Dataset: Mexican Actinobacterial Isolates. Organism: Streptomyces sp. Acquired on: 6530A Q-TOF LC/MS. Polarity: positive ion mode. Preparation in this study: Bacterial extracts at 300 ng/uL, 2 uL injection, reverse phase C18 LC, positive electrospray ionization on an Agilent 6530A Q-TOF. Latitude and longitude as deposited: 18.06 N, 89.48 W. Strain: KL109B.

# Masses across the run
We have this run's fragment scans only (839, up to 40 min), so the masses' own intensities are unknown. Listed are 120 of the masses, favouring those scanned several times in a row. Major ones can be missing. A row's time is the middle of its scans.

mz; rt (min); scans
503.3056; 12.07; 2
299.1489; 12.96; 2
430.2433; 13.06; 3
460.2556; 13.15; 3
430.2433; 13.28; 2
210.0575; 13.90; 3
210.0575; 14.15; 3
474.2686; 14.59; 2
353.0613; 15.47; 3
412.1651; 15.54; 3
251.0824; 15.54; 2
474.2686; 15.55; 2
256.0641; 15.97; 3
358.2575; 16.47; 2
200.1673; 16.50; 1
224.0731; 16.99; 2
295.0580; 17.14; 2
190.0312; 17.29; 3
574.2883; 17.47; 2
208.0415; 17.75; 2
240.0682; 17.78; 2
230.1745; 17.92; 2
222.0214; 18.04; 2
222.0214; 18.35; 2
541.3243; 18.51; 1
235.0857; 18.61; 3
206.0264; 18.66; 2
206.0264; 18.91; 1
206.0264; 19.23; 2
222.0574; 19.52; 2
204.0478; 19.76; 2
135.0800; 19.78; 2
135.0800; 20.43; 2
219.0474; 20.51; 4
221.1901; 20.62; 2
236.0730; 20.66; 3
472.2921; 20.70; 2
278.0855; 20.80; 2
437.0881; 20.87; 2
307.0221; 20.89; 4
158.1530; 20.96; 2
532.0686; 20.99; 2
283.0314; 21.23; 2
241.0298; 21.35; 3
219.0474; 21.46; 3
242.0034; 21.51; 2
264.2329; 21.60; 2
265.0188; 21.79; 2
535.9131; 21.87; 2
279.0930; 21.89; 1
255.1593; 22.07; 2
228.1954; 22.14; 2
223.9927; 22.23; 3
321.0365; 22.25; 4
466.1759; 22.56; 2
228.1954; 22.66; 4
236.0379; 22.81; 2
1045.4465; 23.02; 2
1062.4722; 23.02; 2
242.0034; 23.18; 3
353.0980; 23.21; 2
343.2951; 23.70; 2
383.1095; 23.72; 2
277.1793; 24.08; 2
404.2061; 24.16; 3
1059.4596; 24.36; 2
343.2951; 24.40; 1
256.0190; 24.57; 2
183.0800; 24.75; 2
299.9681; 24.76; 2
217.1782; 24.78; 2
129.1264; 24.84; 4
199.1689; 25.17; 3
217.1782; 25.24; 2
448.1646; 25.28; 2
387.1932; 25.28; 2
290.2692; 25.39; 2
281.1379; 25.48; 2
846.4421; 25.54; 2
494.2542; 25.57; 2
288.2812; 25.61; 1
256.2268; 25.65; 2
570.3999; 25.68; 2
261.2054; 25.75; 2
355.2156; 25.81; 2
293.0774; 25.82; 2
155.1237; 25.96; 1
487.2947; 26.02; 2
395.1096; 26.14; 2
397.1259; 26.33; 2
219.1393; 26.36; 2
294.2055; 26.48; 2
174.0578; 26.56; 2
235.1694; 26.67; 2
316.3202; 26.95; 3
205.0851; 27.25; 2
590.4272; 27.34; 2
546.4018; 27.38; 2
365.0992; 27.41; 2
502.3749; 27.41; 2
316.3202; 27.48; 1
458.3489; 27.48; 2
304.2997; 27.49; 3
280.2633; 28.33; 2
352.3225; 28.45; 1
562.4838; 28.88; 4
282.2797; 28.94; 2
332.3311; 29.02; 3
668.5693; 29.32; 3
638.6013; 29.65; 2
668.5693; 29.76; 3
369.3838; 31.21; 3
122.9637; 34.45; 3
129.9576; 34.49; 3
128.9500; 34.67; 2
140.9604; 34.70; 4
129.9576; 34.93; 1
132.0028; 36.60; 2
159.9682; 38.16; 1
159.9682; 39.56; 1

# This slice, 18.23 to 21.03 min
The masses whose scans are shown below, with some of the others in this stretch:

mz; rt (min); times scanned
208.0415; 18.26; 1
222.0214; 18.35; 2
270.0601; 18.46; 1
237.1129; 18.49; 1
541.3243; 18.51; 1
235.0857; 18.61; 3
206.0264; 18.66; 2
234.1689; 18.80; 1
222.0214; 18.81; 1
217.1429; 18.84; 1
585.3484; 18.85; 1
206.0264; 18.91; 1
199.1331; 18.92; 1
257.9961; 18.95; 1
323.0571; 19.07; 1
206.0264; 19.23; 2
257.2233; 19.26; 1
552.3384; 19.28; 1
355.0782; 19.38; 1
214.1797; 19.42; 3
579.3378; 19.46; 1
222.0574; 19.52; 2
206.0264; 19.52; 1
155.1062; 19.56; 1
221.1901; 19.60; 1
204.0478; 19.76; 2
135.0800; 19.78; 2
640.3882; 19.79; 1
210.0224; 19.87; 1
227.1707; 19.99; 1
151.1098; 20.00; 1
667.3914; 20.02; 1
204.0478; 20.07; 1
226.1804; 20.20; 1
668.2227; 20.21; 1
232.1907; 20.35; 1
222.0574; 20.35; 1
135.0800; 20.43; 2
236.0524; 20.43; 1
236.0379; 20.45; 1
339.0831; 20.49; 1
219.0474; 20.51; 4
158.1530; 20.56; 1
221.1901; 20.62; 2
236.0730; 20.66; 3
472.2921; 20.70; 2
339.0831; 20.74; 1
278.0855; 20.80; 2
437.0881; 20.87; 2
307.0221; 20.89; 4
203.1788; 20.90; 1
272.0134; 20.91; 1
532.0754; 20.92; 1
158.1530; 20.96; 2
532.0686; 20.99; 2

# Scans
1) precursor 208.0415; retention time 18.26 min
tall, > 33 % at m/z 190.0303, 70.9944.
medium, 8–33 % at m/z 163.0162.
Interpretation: C10H10NO2S+; most likely C10H9NO2S as [M+H]+. No structure assigned. Likely class: Azoles. A better scan would help confirm this.
Possible structures for C10H9NO2S [M+H]+ (probability): Aeruginol, OCc1csc(-c2ccccc2O)n1 (0.26) | 4-[4-(hydroxymethyl)-1,3-thiazol-2-yl]phenol, OCc1csc(-c2ccc(O)cc2)n1 (0.06) | none of these (0.68)
Annotated peaks: 70.9944: C3H3S+ | 190.0303: C10H8NOS+ (loss of H2O)

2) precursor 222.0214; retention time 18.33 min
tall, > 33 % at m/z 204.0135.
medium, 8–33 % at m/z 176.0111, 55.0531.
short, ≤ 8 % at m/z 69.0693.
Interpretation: Probably not a sample metabolite as such: calcium adduct ion, CaC12H8NO+.

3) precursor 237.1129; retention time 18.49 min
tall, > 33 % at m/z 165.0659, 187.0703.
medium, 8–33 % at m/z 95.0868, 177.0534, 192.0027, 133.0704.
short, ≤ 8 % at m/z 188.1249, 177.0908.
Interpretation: Best ion formula, uncertain: C13H17O4+. A better scan would help confirm this. Some main peaks are unassigned, so the spectrum may be mixed.

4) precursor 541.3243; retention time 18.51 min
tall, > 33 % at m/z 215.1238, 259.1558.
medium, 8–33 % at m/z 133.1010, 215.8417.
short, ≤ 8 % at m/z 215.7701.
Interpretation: Composition C25H49O12+; not identified further. A better scan would help confirm this. Some main peaks are unassigned, so the spectrum may be mixed.

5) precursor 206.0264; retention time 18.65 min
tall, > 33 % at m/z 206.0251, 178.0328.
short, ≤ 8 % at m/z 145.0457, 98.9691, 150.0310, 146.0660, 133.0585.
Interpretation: Composition C10H8NO2S+; not identified further. A better scan would help confirm this.
Annotated peaks: 178.0328: C9H8NOS+ (loss of CO) | 206.0251: precursor

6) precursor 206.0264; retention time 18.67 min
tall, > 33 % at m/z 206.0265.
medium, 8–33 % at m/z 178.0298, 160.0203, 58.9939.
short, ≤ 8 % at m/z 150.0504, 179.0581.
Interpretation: Best ion formula, uncertain: C10H8NO2S+. A better scan would help confirm this.
Annotated peaks: 58.9939: C2H3S+ | 160.0203: C9H6NS+ (loss of CH2O2) | 178.0298: C9H8NOS+ (loss of CO) | 206.0265: precursor

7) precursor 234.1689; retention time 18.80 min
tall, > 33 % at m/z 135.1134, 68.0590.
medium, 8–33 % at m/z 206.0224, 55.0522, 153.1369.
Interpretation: Best ion formula, uncertain: C11H24NO4+. A better scan would help confirm this. Some main peaks are unassigned, so the spectrum may be mixed.

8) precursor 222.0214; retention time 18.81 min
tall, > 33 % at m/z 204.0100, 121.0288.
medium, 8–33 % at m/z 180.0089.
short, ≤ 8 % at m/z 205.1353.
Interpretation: C10H8NO3S+; most likely C10H7NO3S as [M+H]+. No structure assigned. A better scan would help confirm this.
Possible structures for C10H7NO3S [M+H]+ (probability): Aeruginoic acid, O=C(O)c1csc(-c2ccccc2O)n1 (0.16) | none of these (0.84)
Annotated peaks: 121.0288: C7H5O2+ | 180.0089: C8H6NO2S+ (loss of C2H2O) | 204.0100: C10H6NO2S+ (loss of H2O)

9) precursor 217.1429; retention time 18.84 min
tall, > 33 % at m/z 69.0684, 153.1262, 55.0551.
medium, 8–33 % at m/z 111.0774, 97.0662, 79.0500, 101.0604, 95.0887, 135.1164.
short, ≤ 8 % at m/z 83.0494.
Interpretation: Tentatively Undecanedioic acid, O=C(O)CCCCCCCCCC(=O)O or a related isomer (C11H20O4, [M+H]+).
Possible structures for C11H20O4 [M+H]+ (probability): Undecanedioic acid, O=C(O)CCCCCCCCCC(=O)O (0.44) | none of these (0.56)
Annotated peaks: 55.0551: C4H7+ | 69.0684: C5H9+ | 83.0494: C5H7O+ | 97.0662: C6H9O+ | 101.0604: C5H9O2+ | 135.1164: C10H15+ | 153.1262: C10H17O+ (loss of CH2O2 + H2O)

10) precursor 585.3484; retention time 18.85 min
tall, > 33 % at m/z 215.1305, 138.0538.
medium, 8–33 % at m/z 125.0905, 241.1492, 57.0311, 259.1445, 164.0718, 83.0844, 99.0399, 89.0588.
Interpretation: Composition C27H53O13+; not identified further. A better scan would help confirm this. Some main peaks are unassigned, so the spectrum may be mixed.

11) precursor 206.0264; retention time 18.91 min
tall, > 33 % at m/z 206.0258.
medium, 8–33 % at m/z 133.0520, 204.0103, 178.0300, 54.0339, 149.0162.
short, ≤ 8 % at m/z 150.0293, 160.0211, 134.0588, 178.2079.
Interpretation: Composition C10H8NO2S+; not identified further. A better scan would help confirm this.
Annotated peaks: 54.0339: C3H4N+ | 134.0588: C8H8NO+ (loss of C2OS) | 160.0211: C9H6NS+ (loss of CH2O2) | 178.0300: C9H8NOS+ (loss of CO) | 206.0258: precursor

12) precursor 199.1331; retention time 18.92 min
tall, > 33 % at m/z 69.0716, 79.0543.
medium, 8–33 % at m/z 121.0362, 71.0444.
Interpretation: C11H19O3+; most likely C11H18O3 as [M+H]+. No structure assigned.
Annotated peaks: 69.0716: C5H9+ | 79.0543: C6H7+

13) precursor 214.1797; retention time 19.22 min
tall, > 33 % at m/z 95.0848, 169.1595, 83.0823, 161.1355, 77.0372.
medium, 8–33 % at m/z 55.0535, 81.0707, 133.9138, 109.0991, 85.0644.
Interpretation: Best ion formula, uncertain: C12H24NO2+.
Annotated peaks: 55.0535: C4H7+ | 77.0372: C6H5+ | 81.0707: C6H9+ | 85.0644: C5H9O+ | 95.0848: C7H11+ | 109.0991: C8H13+ | 169.1595: C11H21O+ (loss of CH3NO)

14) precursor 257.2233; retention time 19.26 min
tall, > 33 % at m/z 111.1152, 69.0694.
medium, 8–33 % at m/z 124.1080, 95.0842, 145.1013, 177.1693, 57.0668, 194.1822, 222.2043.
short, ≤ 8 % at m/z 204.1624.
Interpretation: Low-mass fragments fit 111.1152 C8H15+, 69.0694 C5H9+.

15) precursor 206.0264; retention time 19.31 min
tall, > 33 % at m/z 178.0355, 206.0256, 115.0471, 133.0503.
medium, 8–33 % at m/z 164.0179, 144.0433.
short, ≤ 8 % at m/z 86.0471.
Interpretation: Composition C10H8NO2S+; not identified further. A better scan would help confirm this.

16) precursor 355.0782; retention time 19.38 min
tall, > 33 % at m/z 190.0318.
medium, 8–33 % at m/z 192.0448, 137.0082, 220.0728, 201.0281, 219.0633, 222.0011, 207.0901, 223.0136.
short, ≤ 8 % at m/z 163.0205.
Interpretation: Tentative formulas, best first: C15H19N2O4S2+ 0.30.

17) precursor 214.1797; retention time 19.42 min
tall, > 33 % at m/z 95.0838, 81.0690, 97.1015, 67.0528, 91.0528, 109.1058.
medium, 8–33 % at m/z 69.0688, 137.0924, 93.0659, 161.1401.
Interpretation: C12H24NO2+; most likely C12H20O2 as [M+NH4]+. No structure assigned.
Possible structures for C12H20O2 [M+NH4]+ (probability): Linalyl acetate, C=CC(C)(CCC=C(C)C)OC(C)=O (0.39) | none of these (0.61)
Annotated peaks: 67.0528: C5H7+ | 69.0688: C5H9+ | 81.0690: C6H9+ | 91.0528: C7H7+ | 95.0838: C7H11+ | 97.1015: C7H13+

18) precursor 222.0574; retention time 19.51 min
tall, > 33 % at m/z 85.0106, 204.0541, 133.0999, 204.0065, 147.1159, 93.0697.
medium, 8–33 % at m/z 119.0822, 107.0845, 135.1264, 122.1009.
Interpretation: Best ion formula, uncertain: C11H12NO2S+. A better scan would help confirm this. Some main peaks are unassigned, so the spectrum may be mixed.

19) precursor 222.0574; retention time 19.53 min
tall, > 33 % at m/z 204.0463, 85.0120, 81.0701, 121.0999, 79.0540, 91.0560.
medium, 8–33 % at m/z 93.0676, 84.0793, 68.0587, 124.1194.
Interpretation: C11H12NO2S+; most likely C11H11NO2S as [M+H]+. No structure assigned. A better scan would help confirm this.
Annotated peaks: 79.0540: C6H7+ | 81.0701: C6H9+ | 85.0120: C4H5S+ | 204.0463: C11H10NOS+ (loss of H2O)

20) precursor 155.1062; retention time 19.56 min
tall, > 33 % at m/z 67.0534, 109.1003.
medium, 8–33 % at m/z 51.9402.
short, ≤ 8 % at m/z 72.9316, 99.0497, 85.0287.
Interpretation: C9H15O2+; most likely C9H14O2 as [M+H]+. No structure assigned.
Annotated peaks: 67.0534: C5H7+ (loss of C4H8O2) | 109.1003: C8H13+ (loss of CH2O2)

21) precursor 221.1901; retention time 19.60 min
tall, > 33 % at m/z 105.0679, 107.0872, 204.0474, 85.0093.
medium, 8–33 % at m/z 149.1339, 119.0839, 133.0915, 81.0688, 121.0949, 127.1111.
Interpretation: Composition C15H25O+; not identified further. A better scan would help confirm this.
Annotated peaks: 81.0688: C6H9+ | 105.0679: C8H9+ | 107.0872: C8H11+ | 119.0839: C9H11+ | 127.1111: C8H15O+ (loss of C7H10) | 149.1339: C11H17+ (loss of C4H8O)

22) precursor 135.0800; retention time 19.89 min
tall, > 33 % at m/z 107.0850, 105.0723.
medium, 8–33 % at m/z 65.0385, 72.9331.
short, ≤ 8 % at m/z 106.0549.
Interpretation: C9H11O+; most likely C9H10O as [M+H]+. No structure assigned.
Possible structures for C9H10O [M+H]+ (probability): 2-prop-2-enylidenehexa-3,5-dienal, C=CC=CC(C=O)=CC=C (0.05) | 4-methyl-2-propa-1,2-dienylpenta-2,4-dienal, C=C=CC(C=O)=CC(=C)C (0.05) | none of these (0.90)
Annotated peaks: 65.0385: C5H5+ (loss of C4H6O) | 107.0850: C8H11+ (loss of CO)

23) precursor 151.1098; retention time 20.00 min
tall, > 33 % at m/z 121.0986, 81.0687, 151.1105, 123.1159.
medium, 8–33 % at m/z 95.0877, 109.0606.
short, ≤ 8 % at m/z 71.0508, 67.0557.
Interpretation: Best ion formula, uncertain: C8H16NaO+.
Possible structures for C8H16O [M+Na]+ (probability): 2,5-diethyloxolane, CCC1CCC(CC)O1 (0.18) | none of these (0.82)
Annotated peaks: 109.0606: C5H10NaO+ (loss of C3H6) | 151.1105: precursor

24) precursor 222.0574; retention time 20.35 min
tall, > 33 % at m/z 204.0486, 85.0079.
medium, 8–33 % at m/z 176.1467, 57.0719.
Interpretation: C11H12NO2S+; most likely C11H11NO2S as [M+H]+. No structure assigned. A better scan would help confirm this.
Annotated peaks: 204.0486: C11H10NOS+ (loss of H2O)

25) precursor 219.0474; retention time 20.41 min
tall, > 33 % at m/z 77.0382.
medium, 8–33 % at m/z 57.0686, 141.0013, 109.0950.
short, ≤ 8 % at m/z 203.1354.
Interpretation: [M+H]+ of C12H10O2S, probably Diphenylsulfone, O=S(=O)(c1ccccc1)c1ccccc1. Likely class: Benzene and substituted derivatives.
Possible structures for C12H10O2S [M+H]+ (probability): Diphenylsulfone, O=S(=O)(c1ccccc1)c1ccccc1 (0.72) | none of these (0.28)
Annotated peaks: 77.0382: C6H5+ phenyl | 141.0013: C6H5O2S+ from *S(=O)(=O)c1ccccc1

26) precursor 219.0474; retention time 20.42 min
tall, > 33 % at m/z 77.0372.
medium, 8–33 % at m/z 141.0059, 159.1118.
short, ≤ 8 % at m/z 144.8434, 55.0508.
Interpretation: [M+H]+ of C12H10O2S, probably Diphenylsulfone, O=S(=O)(c1ccccc1)c1ccccc1.
Possible structures for C12H10O2S [M+H]+ (probability): Diphenylsulfone, O=S(=O)(c1ccccc1)c1ccccc1 (0.73) | none of these (0.27)
Annotated peaks: 77.0372: C6H5+ phenyl

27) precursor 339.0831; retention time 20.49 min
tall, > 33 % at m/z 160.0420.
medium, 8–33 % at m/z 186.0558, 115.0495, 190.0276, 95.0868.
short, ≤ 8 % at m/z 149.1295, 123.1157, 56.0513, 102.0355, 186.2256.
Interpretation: C15H19N2O3S2+; most likely C15H18N2O3S2 as [M+H]+. No structure assigned. Likely class: Carboxylic acids and derivatives. A better scan would help confirm this.
Annotated peaks: 95.0868: C7H11+ | 115.0495: C4H7N2O2+ | 123.1157: C9H15+ | 160.0420: C6H10NO2S+

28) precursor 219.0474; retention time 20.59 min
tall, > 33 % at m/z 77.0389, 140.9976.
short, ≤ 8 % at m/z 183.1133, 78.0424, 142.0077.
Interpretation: [M+H]+ of C12H10O2S, probably Diphenylsulfone, O=S(=O)(c1ccccc1)c1ccccc1.
Possible structures for C12H10O2S [M+H]+ (probability): Diphenylsulfone, O=S(=O)(c1ccccc1)c1ccccc1 (0.83) | O=S(=O)(C=C1C=CC=C1)C=C1C=CC=C1 (0.04) | none of these (0.13)
Annotated peaks: 77.0389: C6H5+ phenyl

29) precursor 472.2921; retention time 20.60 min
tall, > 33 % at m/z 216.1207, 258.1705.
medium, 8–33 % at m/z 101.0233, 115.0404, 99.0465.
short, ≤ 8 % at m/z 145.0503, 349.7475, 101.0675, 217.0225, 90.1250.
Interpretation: Tentative formulas, best first: C24H42NO8+ 0.41.

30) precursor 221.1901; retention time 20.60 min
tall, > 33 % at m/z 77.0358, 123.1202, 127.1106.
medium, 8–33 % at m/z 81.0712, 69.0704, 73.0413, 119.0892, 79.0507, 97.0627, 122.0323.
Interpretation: Composition C15H25O+; not identified further. A better scan would help confirm this. Some main peaks are unassigned, so the spectrum may be mixed.

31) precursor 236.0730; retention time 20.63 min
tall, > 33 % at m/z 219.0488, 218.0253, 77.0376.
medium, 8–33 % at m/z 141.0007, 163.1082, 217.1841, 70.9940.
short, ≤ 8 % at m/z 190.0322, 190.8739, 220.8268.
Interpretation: Composition C12H14NO2S+; not identified further. Likely class: Benzene and substituted derivatives. A better scan would help confirm this.
Annotated peaks: 70.9940: C3H3S+ | 77.0376: C6H5+ | 141.0007: C6H5O2S+ (loss of C6H9N) | 190.0322: C10H8NOS+ (loss of C2H6O) | 219.0488: C12H11O2S+ (loss of NH3)

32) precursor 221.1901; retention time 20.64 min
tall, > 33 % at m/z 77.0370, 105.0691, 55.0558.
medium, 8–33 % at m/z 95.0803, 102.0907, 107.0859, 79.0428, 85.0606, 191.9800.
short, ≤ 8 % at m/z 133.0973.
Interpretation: Best ion formula, uncertain: C15H25O+.
Possible structures for C15H24O [M+H]+ (probability): 8-(4-methylphenyl)octan-1-ol, Cc1ccc(CCCCCCCCO)cc1 (0.13) | 2,6-di-tert-butyl-4-methylphenol, Cc1cc(C(C)(C)C)c(O)c(C(C)(C)C)c1 (0.07) | 8-(2-methylphenyl)octan-1-ol, Cc1ccccc1CCCCCCCCO (0.05) | none of these (0.75)
Annotated peaks: 55.0558: C4H7+ | 77.0370: C6H5+ | 105.0691: C8H9+ | 107.0859: C8H11+

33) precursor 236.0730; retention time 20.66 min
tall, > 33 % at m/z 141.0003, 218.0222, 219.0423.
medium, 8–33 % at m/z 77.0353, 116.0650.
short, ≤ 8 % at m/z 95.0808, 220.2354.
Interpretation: Composition C12H14NO2S+; not identified further. A better scan would help confirm this. Some main peaks are unassigned, so the spectrum may be mixed.

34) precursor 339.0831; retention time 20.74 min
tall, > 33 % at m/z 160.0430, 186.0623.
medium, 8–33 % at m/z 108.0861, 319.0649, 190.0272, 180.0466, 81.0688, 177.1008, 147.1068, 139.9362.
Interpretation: Tentatively Pyochelin Methyl Ester, COC(=O)C1CSC(C2CSC(c3ccccc3O)=N2)N1C or a related isomer (C15H18N2O3S2, [M+H]+). Likely class: Carboxylic acids and derivatives.
Possible structures for C15H18N2O3S2 [M+H]+ (probability): Pyochelin Methyl Ester, COC(=O)C1CSC(C2CSC(c3ccccc3O)=N2)N1C (0.34) | Thiazostatin B, CN1C(C2CSC(c3ccccc3O)=N2)SCC1(C)C(=O)O (0.31) | CCN1C(C(=O)O)CSC1C1CSC(c2ccccc2O)=N1 (0.04) | none of these (0.31)
Annotated peaks: 81.0688: C6H9+ | 160.0430: C6H10NO2S+ | 177.1008: C10H13N2O+ | 180.0466: C9H10NOS+

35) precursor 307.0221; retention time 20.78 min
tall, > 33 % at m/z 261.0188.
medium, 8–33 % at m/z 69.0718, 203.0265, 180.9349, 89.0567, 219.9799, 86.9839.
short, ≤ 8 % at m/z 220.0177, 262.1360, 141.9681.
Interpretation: Best ion formula, uncertain: C13H11N2O3S2+. A better scan would help confirm this.

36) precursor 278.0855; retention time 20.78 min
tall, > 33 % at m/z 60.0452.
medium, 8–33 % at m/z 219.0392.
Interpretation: [M+H]+ of C13H13N3O2S; best candidate, uncertain: Collismycin A, COc1cc(-c2ccccn2)nc(C=NO)c1SC. What was isolated is the M+2 isotope of that ion.

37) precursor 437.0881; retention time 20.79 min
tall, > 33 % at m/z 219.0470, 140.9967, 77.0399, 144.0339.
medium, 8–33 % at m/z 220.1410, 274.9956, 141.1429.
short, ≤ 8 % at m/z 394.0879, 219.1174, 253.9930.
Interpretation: [2M+H]+ of C12H10O2S; best candidate, uncertain: Diphenylsulfone, O=S(=O)(c1ccccc1)c1ccccc1. Another ion of the same compound would help confirm this.
Annotated peaks: 219.0470: C12H11O2S+

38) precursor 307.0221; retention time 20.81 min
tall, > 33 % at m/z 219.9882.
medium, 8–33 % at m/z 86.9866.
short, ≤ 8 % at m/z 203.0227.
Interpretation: C13H11N2O3S2+; most likely C13H10N2O3S2 as [M+H]+. No structure assigned. Likely class: Carboxylic acids and derivatives. A better scan would help confirm this.
Possible structures for C13H10N2O3S2 [M+H]+ (probability): O=C(O)C1CSC(c2csc(-c3ccccc3O)n2)=N1 (0.48) | C=COc1ccc2nc(C3=NC(C(=O)O)CS3)sc2c1 (0.05) | O=C(O)C1CSC(C=Cc2nc3ccc(O)cc3s2)=N1 (0.03) | none of these (0.44)
Annotated peaks: 219.9882: C10H6NOS2+ (loss of C3H5NO2)

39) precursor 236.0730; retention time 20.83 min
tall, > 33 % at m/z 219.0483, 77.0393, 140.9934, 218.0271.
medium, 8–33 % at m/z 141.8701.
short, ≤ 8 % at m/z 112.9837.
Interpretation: Composition C12H14NO2S+; not identified further. A better scan would help confirm this.
Annotated peaks: 77.0393: C6H5+ | 219.0483: C12H11O2S+ (loss of NH3)

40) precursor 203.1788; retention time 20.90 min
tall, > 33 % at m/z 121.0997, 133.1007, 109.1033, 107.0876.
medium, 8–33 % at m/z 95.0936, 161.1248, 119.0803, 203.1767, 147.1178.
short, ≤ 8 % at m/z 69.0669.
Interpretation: Composition C15H23+; not identified further. A better scan would help confirm this.
Annotated peaks: 121.0997: C9H13+ (loss of C6H10) | 133.1007: C10H13+ (loss of C5H10) | 147.1178: C11H15+ (loss of C4H8) | 203.1767: precursor

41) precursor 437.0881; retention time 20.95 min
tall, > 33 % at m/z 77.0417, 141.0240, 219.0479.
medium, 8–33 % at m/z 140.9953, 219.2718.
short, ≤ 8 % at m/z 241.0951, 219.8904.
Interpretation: [2M+H]+ of C12H10O2S, probably Diphenylsulfone, O=S(=O)(c1ccccc1)c1ccccc1. Another ion of the same compound would help confirm this.
Annotated peaks: 77.0417: C3H9S+

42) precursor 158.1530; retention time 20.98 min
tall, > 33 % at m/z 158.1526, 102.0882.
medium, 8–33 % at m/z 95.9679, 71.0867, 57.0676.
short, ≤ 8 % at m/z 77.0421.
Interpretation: Best ion formula, uncertain: C9H20NO+. A better scan would help confirm this.

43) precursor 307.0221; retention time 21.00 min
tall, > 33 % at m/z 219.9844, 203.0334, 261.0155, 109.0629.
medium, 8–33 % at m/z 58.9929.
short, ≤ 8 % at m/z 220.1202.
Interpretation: C13H11N2O3S2+; most likely C13H10N2O3S2 as [M+H]+. No structure assigned. Likely class: Carboxylic acids and derivatives. A better scan would help confirm this.
Possible structures for C13H10N2O3S2 [M+H]+ (probability): O=C(O)C1CSC(c2csc(-c3ccccc3O)n2)=N1 (0.48) | C=COc1ccc2nc(C3=NC(C(=O)O)CS3)sc2c1 (0.05) | O=C(O)C1CSC(C=Cc2nc3ccc(O)cc3s2)=N1 (0.03) | none of these (0.44)
Annotated peaks: 261.0155: C12H9N2OS2+ (loss of CH2O2)

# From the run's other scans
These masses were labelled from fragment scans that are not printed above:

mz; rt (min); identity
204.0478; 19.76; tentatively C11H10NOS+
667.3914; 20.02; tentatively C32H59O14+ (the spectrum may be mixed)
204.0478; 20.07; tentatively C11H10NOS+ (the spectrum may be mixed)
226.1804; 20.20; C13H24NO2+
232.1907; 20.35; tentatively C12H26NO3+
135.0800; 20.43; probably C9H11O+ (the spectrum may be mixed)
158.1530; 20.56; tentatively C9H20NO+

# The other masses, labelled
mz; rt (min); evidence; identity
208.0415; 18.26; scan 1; probably C10H9NO2S [M+H]+
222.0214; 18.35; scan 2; probably a calcium adduct ion
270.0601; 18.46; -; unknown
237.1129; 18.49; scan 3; tentatively C13H17O4+ (the spectrum may be mixed)
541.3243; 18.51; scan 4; probably C25H49O12+ (the spectrum may be mixed)
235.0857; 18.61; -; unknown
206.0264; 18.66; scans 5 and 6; probably C10H8NO2S+
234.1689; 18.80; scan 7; tentatively C11H24NO4+ (the spectrum may be mixed)
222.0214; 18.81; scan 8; probably C10H7NO3S [M+H]+
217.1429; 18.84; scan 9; tentatively Undecanedioic acid or an isomer, C11H20O4 [M+H]+
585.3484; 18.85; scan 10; probably C27H53O13+ (the spectrum may be mixed)
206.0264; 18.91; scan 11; probably C10H8NO2S+
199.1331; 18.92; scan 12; probably C11H18O3 [M+H]+
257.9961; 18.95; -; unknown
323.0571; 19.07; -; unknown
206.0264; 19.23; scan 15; probably C10H8NO2S+
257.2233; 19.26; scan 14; unknown
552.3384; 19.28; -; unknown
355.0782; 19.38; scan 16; unknown
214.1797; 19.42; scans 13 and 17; probably C12H20O2 [M+NH4]+
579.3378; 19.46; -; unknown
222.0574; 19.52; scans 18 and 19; probably C11H11NO2S [M+H]+
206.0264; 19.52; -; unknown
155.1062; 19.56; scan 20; probably C9H14O2 [M+H]+
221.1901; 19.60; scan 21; probably C15H25O+
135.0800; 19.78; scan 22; probably C9H10O [M+H]+
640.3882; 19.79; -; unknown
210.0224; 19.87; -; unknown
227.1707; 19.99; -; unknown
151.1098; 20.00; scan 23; tentatively C8H16NaO+
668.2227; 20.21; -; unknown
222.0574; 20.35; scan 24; probably C11H11NO2S [M+H]+
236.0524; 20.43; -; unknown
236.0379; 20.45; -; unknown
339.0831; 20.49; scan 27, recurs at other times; probably C15H18N2O3S2 [M+H]+ (perhaps background, or a peak's tail)
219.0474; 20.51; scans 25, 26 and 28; likely Diphenylsulfone, C12H10O2S [M+H]+, usually a lab contaminant
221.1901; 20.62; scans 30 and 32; probably C15H25O+ (the spectrum may be mixed)
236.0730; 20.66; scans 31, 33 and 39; probably C12H14NO2S+
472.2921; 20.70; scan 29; unknown
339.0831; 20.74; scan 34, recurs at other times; tentatively Pyochelin Methyl Ester or an isomer, C15H18N2O3S2 [M+H]+ (perhaps background, or a peak's tail)
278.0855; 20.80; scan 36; perhaps an isotope peak of C13H14N3O2S+
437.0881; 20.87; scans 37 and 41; likely Diphenylsulfone, C12H10O2S [2M+H]+, usually a lab contaminant
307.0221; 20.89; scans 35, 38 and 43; probably C13H10N2O3S2 [M+H]+
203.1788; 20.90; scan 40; probably C15H23+
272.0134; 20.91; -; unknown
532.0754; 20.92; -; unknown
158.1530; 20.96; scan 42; tentatively C9H20NO+
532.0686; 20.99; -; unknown